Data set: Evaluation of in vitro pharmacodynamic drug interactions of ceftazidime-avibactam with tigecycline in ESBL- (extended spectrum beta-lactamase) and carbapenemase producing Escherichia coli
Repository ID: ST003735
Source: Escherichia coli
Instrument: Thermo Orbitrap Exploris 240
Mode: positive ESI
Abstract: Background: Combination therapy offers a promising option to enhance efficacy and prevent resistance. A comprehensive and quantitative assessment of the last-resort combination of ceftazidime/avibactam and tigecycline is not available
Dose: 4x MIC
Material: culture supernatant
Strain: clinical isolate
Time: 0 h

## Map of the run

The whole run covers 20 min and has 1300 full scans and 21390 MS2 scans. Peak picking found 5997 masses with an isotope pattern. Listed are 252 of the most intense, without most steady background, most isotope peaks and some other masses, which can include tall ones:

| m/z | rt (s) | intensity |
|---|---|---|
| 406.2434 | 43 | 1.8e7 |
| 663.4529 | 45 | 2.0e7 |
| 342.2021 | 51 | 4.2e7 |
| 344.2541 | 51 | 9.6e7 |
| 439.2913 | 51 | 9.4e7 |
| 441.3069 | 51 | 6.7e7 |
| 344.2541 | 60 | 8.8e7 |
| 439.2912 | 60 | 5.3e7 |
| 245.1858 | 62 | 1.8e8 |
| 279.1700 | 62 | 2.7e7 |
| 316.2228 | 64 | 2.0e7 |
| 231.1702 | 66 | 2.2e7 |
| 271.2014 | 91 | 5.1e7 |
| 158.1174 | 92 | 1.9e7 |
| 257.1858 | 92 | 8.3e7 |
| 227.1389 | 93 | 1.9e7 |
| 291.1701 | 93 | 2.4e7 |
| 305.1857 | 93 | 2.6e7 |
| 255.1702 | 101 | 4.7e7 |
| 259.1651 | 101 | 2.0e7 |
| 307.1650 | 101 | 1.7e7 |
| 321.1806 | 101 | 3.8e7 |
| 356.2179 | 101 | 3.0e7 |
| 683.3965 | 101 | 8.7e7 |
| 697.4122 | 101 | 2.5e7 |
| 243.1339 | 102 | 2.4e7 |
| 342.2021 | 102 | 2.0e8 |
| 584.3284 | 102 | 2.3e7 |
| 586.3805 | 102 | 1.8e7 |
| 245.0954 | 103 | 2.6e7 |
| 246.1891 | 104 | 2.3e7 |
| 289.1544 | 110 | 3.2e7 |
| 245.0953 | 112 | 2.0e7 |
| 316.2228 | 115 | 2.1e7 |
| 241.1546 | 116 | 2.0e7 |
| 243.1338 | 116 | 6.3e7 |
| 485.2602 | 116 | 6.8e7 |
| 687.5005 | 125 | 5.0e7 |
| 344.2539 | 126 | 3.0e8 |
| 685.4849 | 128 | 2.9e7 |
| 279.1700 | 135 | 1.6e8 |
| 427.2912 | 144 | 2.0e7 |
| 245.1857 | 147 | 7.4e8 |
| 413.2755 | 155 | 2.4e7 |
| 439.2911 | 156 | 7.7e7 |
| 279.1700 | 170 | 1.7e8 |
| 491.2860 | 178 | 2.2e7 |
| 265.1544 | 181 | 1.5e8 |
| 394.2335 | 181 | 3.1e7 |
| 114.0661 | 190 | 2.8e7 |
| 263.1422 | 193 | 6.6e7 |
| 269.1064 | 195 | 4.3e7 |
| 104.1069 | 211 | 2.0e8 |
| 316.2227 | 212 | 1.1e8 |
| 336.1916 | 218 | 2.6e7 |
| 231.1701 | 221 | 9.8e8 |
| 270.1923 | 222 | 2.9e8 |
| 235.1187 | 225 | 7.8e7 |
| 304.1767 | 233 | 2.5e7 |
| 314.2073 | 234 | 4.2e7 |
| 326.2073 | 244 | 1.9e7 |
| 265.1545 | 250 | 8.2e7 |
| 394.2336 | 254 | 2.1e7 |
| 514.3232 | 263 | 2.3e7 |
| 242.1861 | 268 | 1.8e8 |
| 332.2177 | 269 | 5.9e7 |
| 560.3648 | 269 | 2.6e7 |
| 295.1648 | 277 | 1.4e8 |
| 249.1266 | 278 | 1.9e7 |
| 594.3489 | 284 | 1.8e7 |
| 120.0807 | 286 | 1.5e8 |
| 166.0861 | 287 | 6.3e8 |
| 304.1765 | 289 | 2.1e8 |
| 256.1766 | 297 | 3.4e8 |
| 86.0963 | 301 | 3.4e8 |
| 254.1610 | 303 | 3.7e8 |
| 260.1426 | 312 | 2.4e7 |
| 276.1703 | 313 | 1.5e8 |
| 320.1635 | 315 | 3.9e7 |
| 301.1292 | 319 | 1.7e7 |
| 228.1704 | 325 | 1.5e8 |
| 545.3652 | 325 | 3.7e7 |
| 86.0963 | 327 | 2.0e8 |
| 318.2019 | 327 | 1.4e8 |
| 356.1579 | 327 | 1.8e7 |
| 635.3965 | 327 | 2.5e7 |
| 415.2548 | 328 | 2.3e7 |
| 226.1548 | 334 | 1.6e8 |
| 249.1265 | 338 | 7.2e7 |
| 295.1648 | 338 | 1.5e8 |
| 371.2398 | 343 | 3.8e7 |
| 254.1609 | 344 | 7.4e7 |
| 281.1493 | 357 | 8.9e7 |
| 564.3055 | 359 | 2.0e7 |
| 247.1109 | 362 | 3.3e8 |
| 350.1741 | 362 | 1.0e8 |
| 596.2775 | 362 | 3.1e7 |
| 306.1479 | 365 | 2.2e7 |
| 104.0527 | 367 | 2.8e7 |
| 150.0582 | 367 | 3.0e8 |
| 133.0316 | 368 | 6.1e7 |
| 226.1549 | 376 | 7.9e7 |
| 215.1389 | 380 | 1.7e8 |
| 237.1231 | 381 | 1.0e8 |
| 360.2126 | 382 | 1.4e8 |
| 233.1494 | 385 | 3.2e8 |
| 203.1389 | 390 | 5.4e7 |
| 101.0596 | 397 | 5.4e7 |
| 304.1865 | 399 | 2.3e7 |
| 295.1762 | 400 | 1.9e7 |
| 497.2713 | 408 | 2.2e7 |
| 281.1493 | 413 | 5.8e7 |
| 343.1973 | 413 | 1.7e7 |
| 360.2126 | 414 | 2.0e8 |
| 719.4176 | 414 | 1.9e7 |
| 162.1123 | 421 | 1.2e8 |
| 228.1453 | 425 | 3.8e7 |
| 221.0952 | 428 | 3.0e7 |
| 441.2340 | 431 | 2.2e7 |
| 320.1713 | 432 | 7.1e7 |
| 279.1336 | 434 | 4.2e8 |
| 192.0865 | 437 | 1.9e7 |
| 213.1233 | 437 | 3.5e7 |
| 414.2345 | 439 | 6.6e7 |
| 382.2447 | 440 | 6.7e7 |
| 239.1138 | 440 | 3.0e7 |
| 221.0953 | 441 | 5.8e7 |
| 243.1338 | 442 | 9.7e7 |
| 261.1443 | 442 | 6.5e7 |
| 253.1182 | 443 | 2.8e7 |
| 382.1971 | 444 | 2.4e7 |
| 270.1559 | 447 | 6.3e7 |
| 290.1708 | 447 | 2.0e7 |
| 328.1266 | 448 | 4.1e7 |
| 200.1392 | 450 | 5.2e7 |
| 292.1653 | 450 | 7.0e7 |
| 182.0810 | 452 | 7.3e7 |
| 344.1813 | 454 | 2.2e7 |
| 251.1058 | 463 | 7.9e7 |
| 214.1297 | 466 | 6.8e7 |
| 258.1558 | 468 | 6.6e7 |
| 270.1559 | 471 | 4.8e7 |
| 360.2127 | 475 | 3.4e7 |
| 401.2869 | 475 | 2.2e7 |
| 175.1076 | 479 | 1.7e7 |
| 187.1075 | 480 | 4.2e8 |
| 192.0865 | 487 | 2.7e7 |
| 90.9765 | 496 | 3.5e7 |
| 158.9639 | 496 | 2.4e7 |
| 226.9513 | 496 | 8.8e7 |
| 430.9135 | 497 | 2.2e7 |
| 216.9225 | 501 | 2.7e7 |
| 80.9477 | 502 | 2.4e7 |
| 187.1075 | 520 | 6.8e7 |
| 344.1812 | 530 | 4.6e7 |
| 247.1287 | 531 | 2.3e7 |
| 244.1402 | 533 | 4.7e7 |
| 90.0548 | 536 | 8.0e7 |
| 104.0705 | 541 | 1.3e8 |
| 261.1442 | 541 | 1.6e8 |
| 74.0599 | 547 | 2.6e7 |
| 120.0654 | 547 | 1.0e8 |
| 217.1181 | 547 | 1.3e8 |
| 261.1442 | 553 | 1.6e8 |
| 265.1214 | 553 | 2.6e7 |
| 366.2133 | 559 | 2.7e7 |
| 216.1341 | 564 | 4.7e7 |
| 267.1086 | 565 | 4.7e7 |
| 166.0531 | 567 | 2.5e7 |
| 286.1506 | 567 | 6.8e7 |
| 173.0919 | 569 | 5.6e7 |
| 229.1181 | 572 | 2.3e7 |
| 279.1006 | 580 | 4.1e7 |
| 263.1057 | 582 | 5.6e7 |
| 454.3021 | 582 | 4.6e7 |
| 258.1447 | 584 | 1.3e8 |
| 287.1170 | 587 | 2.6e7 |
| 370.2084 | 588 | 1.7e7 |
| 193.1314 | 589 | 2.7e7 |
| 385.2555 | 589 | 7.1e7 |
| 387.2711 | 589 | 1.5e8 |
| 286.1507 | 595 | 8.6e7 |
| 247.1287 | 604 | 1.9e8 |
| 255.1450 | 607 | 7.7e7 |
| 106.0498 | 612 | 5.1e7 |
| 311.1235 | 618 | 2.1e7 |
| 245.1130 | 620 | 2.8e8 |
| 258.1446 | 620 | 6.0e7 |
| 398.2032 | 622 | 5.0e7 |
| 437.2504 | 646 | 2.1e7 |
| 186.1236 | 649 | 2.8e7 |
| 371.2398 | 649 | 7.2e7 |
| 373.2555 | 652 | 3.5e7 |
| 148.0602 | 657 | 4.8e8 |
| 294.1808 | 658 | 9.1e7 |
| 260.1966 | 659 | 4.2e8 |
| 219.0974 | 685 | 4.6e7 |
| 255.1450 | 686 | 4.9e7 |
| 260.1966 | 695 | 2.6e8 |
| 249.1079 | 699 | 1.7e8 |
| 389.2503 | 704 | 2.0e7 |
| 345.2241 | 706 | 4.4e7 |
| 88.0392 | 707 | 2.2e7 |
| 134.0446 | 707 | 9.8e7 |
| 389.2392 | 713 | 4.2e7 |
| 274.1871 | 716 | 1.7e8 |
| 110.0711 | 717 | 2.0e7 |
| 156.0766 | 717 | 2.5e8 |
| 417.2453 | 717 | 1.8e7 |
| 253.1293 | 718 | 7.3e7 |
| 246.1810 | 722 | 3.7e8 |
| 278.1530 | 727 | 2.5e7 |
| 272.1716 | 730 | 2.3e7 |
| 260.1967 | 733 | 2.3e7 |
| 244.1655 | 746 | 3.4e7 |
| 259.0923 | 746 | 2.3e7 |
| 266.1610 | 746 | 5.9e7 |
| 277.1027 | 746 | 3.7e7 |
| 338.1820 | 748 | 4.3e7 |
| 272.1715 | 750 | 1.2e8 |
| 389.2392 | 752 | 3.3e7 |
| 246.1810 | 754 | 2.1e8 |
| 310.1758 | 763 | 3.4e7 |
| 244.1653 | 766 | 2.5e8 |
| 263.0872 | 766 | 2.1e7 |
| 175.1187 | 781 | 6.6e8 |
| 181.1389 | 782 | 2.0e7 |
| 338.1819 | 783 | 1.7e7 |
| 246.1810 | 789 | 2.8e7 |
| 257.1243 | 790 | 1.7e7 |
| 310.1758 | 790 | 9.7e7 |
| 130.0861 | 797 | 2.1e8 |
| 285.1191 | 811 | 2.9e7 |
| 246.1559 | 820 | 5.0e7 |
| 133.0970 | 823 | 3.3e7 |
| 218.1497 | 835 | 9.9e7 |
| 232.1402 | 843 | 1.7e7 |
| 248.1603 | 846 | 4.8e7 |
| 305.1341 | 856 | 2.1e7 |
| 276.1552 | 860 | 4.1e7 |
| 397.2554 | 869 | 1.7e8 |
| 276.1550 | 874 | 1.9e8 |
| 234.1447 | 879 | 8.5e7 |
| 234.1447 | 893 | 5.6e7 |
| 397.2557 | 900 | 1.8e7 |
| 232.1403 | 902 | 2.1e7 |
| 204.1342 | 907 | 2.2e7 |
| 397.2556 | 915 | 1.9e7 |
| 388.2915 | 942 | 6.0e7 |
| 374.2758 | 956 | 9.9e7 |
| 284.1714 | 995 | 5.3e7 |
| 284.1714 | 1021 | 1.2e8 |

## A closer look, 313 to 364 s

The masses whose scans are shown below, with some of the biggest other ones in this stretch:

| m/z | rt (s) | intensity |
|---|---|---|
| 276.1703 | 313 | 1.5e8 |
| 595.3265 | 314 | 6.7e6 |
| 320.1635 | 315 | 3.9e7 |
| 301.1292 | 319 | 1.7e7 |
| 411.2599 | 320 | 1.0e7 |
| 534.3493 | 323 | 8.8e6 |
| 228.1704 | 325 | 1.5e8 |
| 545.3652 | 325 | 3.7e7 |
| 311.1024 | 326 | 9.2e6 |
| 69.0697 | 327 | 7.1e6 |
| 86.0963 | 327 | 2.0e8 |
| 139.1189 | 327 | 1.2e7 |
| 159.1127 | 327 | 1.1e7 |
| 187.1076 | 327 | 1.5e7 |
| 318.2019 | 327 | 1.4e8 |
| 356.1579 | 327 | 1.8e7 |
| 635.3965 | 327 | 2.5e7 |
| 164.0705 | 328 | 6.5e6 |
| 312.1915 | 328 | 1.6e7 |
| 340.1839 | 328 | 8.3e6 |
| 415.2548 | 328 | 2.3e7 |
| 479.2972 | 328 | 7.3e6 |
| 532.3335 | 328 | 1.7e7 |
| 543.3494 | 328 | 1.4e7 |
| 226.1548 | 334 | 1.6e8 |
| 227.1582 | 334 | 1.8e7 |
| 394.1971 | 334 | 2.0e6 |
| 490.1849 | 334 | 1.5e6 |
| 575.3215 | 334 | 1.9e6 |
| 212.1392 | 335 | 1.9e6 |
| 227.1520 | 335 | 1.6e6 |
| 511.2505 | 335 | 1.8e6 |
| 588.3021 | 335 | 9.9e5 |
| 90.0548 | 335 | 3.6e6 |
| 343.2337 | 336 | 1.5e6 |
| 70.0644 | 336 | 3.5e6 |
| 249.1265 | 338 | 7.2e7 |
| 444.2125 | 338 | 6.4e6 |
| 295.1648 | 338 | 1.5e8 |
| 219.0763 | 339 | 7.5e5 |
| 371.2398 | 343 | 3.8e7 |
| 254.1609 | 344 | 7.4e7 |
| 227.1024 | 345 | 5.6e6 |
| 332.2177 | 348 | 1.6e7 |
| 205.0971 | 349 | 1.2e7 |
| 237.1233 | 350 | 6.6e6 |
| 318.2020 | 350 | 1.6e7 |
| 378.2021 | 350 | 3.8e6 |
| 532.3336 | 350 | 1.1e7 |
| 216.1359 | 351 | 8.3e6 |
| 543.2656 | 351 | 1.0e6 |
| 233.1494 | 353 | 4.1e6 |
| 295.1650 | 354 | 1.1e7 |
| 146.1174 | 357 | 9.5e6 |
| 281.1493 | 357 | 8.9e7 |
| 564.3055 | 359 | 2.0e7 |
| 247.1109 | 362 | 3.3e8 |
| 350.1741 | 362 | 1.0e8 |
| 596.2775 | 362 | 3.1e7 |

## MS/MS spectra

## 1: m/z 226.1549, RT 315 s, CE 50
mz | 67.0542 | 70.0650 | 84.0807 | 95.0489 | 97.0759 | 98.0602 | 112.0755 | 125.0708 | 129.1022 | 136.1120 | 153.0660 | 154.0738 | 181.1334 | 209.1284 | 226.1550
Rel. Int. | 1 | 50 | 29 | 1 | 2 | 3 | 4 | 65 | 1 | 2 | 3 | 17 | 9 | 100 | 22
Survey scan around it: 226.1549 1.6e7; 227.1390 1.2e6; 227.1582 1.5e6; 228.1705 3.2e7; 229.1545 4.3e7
Ion C11H20N3O2+, likely [M+H]+ of C11H19N3O2; structure open. Estimated probability 0.83. Class: Carboxylic acids and derivatives.
Fragment ions:
226.1550 C11H20N3O2+ (precursor)
209.1284 C11H17N2O2+ loss of NH3
181.1334 C10H17N2O+ loss of CH3NO
154.0738 C7H10N2O2+•
125.0708 C6H9N2O+ loss of C5H11NO
112.0755 C6H10NO+ loss of C5H10N2O
84.0807 C5H10N+ loss of C6H10N2O2
70.0650 C4H8N+ loss of C7H12N2O2

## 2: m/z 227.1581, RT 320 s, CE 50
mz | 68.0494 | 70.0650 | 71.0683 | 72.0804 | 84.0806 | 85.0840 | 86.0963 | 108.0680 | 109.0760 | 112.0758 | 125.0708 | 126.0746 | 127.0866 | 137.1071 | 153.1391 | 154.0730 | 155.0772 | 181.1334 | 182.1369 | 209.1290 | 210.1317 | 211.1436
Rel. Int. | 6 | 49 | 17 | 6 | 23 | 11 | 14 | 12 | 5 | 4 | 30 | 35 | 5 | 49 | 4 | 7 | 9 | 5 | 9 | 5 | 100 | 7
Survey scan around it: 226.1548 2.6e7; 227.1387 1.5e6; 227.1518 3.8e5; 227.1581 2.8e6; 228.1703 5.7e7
Ion C11H20N3O2+, likely [M+H]+ of C11H19N3O2; structure open. Estimated probability 0.77. Class: Carboxylic acids and derivatives. What was isolated is the M+1 isotope of that ion.

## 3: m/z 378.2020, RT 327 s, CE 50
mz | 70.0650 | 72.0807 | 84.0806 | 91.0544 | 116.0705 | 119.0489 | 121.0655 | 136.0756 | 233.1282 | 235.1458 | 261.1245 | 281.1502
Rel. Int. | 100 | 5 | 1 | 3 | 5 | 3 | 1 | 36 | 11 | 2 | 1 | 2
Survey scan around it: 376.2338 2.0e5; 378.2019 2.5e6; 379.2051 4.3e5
Tentatively Pro-Tyr-Val, CC(C)C(NC(=O)C(Cc1ccc(O)cc1)NC(=O)C1CCCN1)C(=O)O or a related isomer (C19H27N3O5, [M+H]+). Estimated probability 0.52.
Chance of each structure for C19H27N3O5 [M+H]+:
0.20 Pro-Tyr-Val, CC(C)C(NC(=O)C(Cc1ccc(O)cc1)NC(=O)C1CCCN1)C(=O)O
0.07 Val-Tyr-Pro, CC(C)C(N)C(=O)NC(Cc1ccc(O)cc1)C(=O)N1CCCC1C(=O)O
0.06 Tyr-Val-Pro, CC(C)C(NC(=O)C(N)Cc1ccc(O)cc1)C(=O)N1CCCC1C(=O)O
0.67 not listed
Fragment ions:
233.1282 C13H17N2O2+ loss of C6H11NO3
136.0756 C8H10NO+
116.0705 C5H10NO2+
72.0807 C4H10N+
70.0650 C4H8N+

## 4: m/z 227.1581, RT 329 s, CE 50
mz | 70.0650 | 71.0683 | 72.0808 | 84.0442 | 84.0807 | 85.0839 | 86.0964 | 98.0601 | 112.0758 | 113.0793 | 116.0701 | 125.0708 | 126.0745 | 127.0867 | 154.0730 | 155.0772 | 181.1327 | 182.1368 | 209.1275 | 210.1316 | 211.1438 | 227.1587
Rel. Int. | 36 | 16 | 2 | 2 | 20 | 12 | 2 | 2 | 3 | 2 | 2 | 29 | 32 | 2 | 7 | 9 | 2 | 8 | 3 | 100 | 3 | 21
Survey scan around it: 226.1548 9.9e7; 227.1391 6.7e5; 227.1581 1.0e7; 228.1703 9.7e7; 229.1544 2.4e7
Composition C11H20N3O2+; not identified further. What was isolated is the M+1 isotope of that ion.

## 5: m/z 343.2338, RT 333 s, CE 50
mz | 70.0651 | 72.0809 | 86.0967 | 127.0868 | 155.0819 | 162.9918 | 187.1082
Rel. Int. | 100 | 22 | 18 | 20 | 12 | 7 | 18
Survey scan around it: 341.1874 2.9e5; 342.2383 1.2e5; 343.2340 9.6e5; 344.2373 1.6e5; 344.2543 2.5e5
Ion C16H31N4O4+, likely [M+H]+ of C16H30N4O4; structure open. Estimated probability 0.76.
Fragment ions:
187.1082 C8H15N2O3+ loss of C8H16N2O
155.0819 C7H11N2O2+ loss of C9H20N2O2
127.0868 C6H11N2O+
86.0967 C5H12N+
72.0809 C4H10N+
70.0651 C4H8N+

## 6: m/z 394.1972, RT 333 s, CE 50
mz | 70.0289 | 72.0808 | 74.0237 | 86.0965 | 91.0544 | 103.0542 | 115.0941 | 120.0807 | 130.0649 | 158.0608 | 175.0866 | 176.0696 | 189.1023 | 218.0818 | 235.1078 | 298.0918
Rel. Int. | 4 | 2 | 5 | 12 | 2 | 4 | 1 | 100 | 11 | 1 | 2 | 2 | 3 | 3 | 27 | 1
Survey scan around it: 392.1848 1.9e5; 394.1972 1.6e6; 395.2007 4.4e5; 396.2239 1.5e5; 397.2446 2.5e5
Ion C19H28N3O6+, likely [M+H]+ of C19H27N3O6; structure open. Estimated probability 0.94. Class: Polypeptides.
Fragment ions:
235.1078 C12H15N2O3+ loss of C7H13NO3
130.0649 C9H8N+
120.0807 C8H10N+
103.0542 C8H7+
86.0965 C5H12N+
74.0237 C2H4NO2+
70.0289 C3H4NO+

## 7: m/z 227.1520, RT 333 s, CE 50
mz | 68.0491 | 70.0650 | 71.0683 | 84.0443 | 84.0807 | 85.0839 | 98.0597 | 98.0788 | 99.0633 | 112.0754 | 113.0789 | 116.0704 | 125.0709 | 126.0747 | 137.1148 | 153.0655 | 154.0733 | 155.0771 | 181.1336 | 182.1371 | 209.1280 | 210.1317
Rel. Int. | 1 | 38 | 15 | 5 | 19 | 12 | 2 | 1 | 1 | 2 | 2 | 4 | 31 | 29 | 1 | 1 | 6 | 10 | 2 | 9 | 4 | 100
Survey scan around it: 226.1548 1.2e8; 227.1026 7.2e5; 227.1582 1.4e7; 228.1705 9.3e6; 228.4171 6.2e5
Fragments with one fitting formula: 125.0709 C6H9N2O+, 84.0807 C5H10N+, 84.0443 C4H6NO+, 70.0650 C4H8N+. Often a marker: 84.0807 (lysine or pipecolate immonium), 70.0650 (proline immonium); isomers are possible. No formula scored well. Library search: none. The spectrum may be mixed.

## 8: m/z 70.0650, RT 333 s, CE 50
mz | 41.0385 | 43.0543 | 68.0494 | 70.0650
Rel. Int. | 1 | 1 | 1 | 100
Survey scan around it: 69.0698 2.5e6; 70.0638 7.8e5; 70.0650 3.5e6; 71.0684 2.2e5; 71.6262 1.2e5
Composition C4H8N+; not identified further. Possibly formed in the source. Estimated probability 0.99.
Fragment ions:
70.0650 C4H8N+ (precursor)
43.0543 C3H7+ loss of HCN
41.0385 C3H5+ loss of CH3N

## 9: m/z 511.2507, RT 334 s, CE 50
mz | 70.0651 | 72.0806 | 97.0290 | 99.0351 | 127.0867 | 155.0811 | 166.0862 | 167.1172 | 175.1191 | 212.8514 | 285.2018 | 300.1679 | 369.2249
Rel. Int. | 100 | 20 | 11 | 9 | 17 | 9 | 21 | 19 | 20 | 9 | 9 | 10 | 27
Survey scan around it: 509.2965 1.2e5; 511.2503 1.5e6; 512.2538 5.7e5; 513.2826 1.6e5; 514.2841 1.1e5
Ion C22H35N6O8+, likely [M+H]+ of C22H34N6O8; structure open. Estimated probability 0.93. Class: Polypeptides. A better scan would help confirm this.
Chance of each structure for C22H34N6O8 [M+H]+:
0.48 CC(NC(=O)C1CCCN1C(=O)CNC(=O)C1CC(O)CN1C(=O)C1CCCN1C(=O)CN)C(=O)O
0.52 not listed
Fragment ions:
369.2249 C16H29N6O4+ loss of C6H6O4
300.1679 C14H24N2O5+•
175.1191 C6H15N4O2+
167.1172 C9H15N2O+
166.0862 C9H12NO2+
155.0811 C7H11N2O2+
127.0867 C6H11N2O+
97.0290 C5H5O2+
72.0806 C4H10N+
70.0651 C4H8N+

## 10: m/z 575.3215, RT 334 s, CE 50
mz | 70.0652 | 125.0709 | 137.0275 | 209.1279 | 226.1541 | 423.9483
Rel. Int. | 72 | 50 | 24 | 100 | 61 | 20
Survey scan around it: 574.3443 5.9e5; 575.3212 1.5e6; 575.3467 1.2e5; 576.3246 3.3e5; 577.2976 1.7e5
Fragments with one fitting formula: 125.0709 C6H9N2O+, 70.0652 C4H8N+. Often a marker: 70.0652 (proline immonium); isomers are possible. No formula scored well. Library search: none.

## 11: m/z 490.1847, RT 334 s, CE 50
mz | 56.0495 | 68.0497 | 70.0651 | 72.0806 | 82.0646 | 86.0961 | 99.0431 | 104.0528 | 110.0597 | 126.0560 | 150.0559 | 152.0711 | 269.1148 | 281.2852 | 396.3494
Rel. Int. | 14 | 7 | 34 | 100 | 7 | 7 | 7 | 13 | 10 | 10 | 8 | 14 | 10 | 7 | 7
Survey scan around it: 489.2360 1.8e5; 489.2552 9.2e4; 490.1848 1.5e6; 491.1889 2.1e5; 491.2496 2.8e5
Fragments with one fitting formula: 110.0597 C6H8NO+, 86.0961 C5H12N+, 72.0806 C4H10N+, 70.0651 C4H8N+, 68.0497 C4H6N+, 56.0495 C3H6N+. Often a marker: 70.0651 (proline immonium); isomers are possible. No formula scored well. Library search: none.

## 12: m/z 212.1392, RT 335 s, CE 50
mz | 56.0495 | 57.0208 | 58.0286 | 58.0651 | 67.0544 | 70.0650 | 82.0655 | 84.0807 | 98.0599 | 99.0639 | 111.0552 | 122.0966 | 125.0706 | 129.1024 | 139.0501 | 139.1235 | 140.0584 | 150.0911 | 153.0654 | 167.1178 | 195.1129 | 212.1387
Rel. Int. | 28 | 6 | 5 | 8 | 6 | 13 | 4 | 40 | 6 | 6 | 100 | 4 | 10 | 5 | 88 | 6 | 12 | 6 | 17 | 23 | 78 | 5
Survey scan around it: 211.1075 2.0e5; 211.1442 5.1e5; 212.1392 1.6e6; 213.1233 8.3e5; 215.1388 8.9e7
Ion C10H18N3O2+, likely [M+H]+ of C10H17N3O2; structure open. Estimated probability 0.81.
Fragment ions:
212.1387 C10H18N3O2+ (precursor)
195.1129 C10H15N2O2+ loss of NH3
167.1178 C9H15N2O+ loss of CH3NO
153.0654 C7H9N2O2+ loss of C3H9N
150.0911 C9H12NO+ loss of CH6N2O
140.0584 C6H8N2O2+•
139.1235 C8H15N2+ loss of C2H3NO2
139.0501 C6H7N2O2+ loss of C4H11N
129.1024 C6H13N2O+ loss of C4H5NO
125.0706 C6H9N2O+ loss of C4H9NO
122.0966 C8H12N+ loss of C2H6N2O2
111.0552 C5H7N2O+ loss of C5H11NO
98.0599 C5H8NO+ loss of C5H10N2O
84.0807 C5H10N+ loss of C5H8N2O2
82.0655 C5H8N+ loss of C5H10N2O2
70.0650 C4H8N+ loss of C6H10N2O2
67.0544 C5H7+ loss of C5H11N3O2
58.0651 C3H8N+ loss of C7H10N2O2
58.0286 C2H4NO+ loss of C8H14N2O
56.0495 C3H6N+ loss of C7H12N2O2

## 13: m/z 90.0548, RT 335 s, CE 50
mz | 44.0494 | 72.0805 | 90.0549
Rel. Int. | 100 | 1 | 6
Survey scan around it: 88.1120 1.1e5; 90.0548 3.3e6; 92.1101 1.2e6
Composition C3H8NO2+; not identified further. Estimated probability 1.00. Class: Carboxylic acids and derivatives. Possibly formed in the source.
Fragment ions:
90.0549 C3H8NO2+ (precursor)
44.0494 C2H6N+ loss of CH2O2

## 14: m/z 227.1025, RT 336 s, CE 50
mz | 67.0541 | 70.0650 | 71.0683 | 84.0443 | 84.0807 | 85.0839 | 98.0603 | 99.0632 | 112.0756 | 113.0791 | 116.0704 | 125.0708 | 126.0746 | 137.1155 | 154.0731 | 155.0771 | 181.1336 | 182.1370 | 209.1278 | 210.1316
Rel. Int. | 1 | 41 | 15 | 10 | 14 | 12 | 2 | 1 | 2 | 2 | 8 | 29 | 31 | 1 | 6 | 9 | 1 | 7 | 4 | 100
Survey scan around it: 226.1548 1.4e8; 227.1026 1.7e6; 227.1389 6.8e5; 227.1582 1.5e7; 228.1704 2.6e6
Composition C10H15N2O4+; not identified further. A better scan would help confirm this. Much of the strong signal is not assigned to this ion. The spectrum may be mixed.

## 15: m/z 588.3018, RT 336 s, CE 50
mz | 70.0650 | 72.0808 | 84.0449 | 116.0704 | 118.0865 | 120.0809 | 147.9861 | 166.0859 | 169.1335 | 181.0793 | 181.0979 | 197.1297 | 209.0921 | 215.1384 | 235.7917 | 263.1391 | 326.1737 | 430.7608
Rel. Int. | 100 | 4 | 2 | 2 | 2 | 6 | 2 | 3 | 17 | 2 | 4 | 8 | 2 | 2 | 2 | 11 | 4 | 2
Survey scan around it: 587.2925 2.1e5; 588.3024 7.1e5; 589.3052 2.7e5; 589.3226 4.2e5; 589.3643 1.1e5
Tentatively CC(C)C(NC(=O)C1CCCN1)C(=O)NC(CCC(=O)O)C(=O)N1CCCC1C(=O)NC(Cc1ccccc1)C(=O)O or a related isomer (C29H41N5O8, [M+H]+). Estimated probability 0.52.
Chance of each structure for C29H41N5O8 [M+H]+:
0.39 CC(C)C(NC(=O)C1CCCN1)C(=O)NC(CCC(=O)O)C(=O)N1CCCC1C(=O)NC(Cc1ccccc1)C(=O)O
0.06 CC(C)C(N)C(=O)N1CCCC1C(=O)NC(CCC(=O)O)C(=O)N1CCCC1C(=O)NC(Cc1ccccc1)C(=O)O (in silico)
0.55 not listed
Fragment ions:
263.1391 C14H19N2O3+
181.0979 C9H13N2O2+
169.1335 C9H17N2O+
120.0809 C8H10N+
72.0808 C4H10N+
70.0650 C4H8N+

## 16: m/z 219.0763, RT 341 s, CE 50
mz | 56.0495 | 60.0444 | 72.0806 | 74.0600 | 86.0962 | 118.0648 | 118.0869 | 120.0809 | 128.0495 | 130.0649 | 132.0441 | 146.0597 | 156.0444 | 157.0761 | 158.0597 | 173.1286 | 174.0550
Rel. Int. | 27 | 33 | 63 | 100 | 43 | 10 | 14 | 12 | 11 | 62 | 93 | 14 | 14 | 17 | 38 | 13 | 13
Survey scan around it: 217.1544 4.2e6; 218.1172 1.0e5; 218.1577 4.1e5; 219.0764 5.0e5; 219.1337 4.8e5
Ion C11H11N2O3+, likely [M+H]+ of C11H10N2O3; structure open. Estimated probability 0.72.
Fragment ions:
174.0550 C10H8NO2+ loss of CH3NO
158.0597 C10H8NO+ loss of CH3NO2
157.0761 C10H9N2+ loss of CH2O3
156.0444 C10H6NO+ loss of CH5NO2
146.0597 C9H8NO+ loss of C2H3NO2
132.0441 C8H6NO+ loss of C3H5NO2
130.0649 C9H8N+ loss of C2H3NO3
128.0495 C9H6N+ loss of C2H5NO3
120.0809 C8H10N+ loss of C3HNO3
118.0648 C8H8N+ loss of C3H3NO3
60.0444 C2H6NO+ loss of C9H5NO2
56.0495 C3H6N+ loss of C8H5NO3

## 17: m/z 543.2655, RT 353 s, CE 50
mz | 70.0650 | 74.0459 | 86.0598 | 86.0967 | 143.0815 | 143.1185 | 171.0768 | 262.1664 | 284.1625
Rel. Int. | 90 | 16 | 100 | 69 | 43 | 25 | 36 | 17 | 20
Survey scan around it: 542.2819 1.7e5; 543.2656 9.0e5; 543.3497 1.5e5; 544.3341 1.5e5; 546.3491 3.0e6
Fragments with one fitting formula: 171.0768 C7H11N2O3+, 143.0815 C6H11N2O2+, 86.0967 C5H12N+, 86.0598 C4H8NO+, 70.0650 C4H8N+. Often a marker: 86.0967 (leucine or isoleucine immonium), 70.0650 (proline immonium); isomers are possible. No formula scored well. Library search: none.

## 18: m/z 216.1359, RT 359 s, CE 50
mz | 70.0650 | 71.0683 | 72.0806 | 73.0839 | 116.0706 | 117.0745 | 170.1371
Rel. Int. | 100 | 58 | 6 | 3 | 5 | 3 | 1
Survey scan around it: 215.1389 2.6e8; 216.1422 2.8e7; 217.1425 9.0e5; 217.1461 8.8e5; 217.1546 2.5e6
Fragments with one fitting formula: 72.0806 C4H10N+, 70.0650 C4H8N+. Often a marker: 70.0650 (proline immonium); isomers are possible. No formula scored well. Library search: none. The spectrum may be mixed.

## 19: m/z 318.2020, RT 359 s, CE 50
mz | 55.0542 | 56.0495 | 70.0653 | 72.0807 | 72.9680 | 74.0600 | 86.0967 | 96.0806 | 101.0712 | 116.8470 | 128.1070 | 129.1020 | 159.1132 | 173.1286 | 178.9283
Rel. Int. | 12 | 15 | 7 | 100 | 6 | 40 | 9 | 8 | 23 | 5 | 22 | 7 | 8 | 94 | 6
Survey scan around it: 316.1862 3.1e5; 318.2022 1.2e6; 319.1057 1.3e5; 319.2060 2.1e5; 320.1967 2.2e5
Tentatively Thr-Val-Val, CC(C)C(NC(=O)C(NC(=O)C(N)C(C)O)C(C)C)C(=O)O or a related isomer (C14H27N3O5, [M+H]+). Estimated probability 0.58. Class: Polypeptides.
Fragment ions:
173.1286 C8H17N2O2+ loss of C6H11NO3
159.1132 C7H15N2O2+ loss of C7H13NO3
129.1020 C6H13N2O+ loss of C8H15NO4
128.1070 C7H14NO+ loss of C7H14N2O4
101.0712 C4H9N2O+
96.0806 C6H10N+
86.0967 C5H12N+
74.0600 C3H8NO+
72.0807 C4H10N+
70.0653 C4H8N+
56.0495 C3H6N+
55.0542 C4H7+

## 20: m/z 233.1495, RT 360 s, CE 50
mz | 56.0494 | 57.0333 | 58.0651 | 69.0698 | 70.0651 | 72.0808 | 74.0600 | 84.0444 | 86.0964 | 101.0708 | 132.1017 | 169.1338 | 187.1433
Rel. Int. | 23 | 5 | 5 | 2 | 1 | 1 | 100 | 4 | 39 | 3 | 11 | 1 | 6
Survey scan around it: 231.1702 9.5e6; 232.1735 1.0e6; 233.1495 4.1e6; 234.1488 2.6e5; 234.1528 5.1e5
Ion C10H21N2O4+, likely [M+H]+ of C10H20N2O4; structure open. Estimated probability 0.99. Class: Carboxylic acids and derivatives.
Fragment ions:
187.1433 C9H19N2O2+ loss of CH2O2
132.1017 C6H14NO2+ loss of C4H7NO2
86.0964 C5H12N+ loss of C5H9NO4
74.0600 C3H8NO+ loss of C7H13NO3
58.0651 C3H8N+ loss of C7H13NO4
57.0333 C3H5O+ loss of C7H16N2O3
56.0494 C3H6N+ loss of C7H15NO4

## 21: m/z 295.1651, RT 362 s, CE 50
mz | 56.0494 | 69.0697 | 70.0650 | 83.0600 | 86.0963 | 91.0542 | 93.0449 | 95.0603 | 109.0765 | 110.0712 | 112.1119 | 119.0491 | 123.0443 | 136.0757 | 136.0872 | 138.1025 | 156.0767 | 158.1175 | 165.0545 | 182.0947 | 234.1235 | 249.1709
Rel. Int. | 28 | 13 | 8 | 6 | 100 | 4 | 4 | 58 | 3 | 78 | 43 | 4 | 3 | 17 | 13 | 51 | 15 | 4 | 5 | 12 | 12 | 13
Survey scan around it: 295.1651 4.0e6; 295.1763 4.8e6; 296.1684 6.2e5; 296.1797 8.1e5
[M+H]+ of C15H22N2O4; probably H-Leu-Tyr-OH, CC(C)CC(N)C(=O)NC(Cc1ccc(O)cc1)C(=O)O or a near isomer. Estimated probability 0.88. Class: Carboxylic acids and derivatives. The spectrum may be mixed.
Chance of each structure for C15H22N2O4 [M+H]+:
0.29 H-Leu-Tyr-OH, CC(C)CC(N)C(=O)NC(Cc1ccc(O)cc1)C(=O)O
0.14 Ile-Tyr, CCC(C)C(N)C(=O)NC(Cc1ccc(O)cc1)C(=O)O
0.57 not listed
Fragment ions:
165.0545 C9H9O3+ loss of C6H14N2O
136.0757 C8H10NO+ loss of C7H13NO3
119.0491 C8H7O+ loss of C7H16N2O3
112.1119 C7H14N+ loss of C8H9NO4
95.0603 C5H7N2+
86.0963 C5H12N+
83.0600 C4H7N2+
70.0650 C4H8N+
69.0697 C5H9+
56.0494 C3H6N+

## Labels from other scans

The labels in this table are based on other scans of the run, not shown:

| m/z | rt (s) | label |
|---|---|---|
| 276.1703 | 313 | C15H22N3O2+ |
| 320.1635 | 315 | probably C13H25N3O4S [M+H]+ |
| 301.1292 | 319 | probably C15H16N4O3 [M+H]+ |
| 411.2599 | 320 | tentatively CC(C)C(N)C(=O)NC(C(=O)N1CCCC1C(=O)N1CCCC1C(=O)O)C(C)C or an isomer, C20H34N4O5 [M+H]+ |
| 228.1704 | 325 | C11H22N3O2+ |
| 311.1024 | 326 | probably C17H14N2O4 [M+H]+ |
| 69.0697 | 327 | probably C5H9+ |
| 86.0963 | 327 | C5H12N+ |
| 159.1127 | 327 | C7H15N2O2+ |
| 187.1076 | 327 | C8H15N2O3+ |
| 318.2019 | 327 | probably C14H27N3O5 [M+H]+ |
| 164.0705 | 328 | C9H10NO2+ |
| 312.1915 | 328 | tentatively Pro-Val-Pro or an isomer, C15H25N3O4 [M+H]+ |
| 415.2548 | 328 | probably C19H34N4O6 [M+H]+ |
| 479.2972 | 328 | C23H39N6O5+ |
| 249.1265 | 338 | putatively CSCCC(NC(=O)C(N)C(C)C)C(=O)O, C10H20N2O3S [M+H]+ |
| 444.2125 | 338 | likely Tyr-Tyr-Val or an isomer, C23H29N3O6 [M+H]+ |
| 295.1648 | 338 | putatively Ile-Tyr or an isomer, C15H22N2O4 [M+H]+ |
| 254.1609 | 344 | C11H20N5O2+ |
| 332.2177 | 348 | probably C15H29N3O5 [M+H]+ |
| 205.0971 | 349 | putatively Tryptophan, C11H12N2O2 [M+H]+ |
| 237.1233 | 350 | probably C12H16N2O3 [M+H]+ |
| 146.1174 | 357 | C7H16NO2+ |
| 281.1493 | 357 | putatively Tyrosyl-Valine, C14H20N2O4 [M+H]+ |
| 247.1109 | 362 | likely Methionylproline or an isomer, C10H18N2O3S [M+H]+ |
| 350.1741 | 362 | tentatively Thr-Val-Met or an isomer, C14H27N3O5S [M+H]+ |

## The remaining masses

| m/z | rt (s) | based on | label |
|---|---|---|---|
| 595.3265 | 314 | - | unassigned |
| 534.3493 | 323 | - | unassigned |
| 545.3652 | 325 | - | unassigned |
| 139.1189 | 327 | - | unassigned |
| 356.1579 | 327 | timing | probably [M+K]+ of the molecule that gives 318.2019 (C14H27N3O5) |
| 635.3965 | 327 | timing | probably [2M+H]+ of the molecule that gives 318.2019 (C14H27N3O5) |
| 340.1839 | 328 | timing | probably [M+Na]+ of the molecule that gives 318.2019 (C14H27N3O5) |
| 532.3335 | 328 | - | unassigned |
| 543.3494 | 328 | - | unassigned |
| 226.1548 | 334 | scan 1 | probably C11H19N3O2 [M+H]+ |
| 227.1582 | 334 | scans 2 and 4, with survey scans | probably an isotope peak of 226.1548 |
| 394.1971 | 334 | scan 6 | probably C19H27N3O6 [M+H]+ |
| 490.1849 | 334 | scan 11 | unassigned |
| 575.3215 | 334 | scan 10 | unassigned |
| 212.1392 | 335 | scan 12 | probably C10H17N3O2 [M+H]+ |
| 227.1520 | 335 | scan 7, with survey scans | probably an isotope peak of 226.1548 |
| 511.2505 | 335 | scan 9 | probably C22H34N6O8 [M+H]+ |
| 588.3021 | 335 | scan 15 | tentatively CC(C)C(NC(=O)C1CCCN1)C(=O)NC(CCC(=O)O)C(=O)N1CCCC1C(=O)NC(Cc1ccccc1)C(=O)O or an isomer, C29H41N5O8 [M+H]+ |
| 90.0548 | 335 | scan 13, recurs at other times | C3H8NO2+ (perhaps background, or a peak's tail) |
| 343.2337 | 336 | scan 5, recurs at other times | probably C16H30N4O4 [M+H]+ (perhaps background, or a peak's tail) |
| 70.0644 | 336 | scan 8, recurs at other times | C4H8N+ (perhaps background, or a peak's tail) |
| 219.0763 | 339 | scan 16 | probably C11H10N2O3 [M+H]+ |
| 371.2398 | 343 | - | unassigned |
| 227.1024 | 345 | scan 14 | probably C10H15N2O4+ (the spectrum may be mixed) |
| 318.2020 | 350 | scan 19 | tentatively Thr-Val-Val or an isomer, C14H27N3O5 [M+H]+ |
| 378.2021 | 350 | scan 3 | tentatively Pro-Tyr-Val or an isomer, C19H27N3O5 [M+H]+ |
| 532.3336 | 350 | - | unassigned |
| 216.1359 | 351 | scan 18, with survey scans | probably an isotope peak of 215.1387 |
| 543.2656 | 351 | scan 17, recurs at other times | unassigned (perhaps background, or a peak's tail) |
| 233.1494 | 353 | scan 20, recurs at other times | probably C10H20N2O4 [M+H]+ (perhaps background, or a peak's tail) |
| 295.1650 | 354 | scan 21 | likely H-Leu-Tyr-OH or an isomer, C15H22N2O4 [M+H]+ (the spectrum may be mixed) |
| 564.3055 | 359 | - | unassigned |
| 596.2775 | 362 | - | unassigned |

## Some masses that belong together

- At 327 s, 4 masses probably come from one molecule, C14H27N3O5: 318.2019 [M+H]+, 340.1839 [M+Na]+, 356.1579 [M+K]+ and 635.3965 [2M+H]+.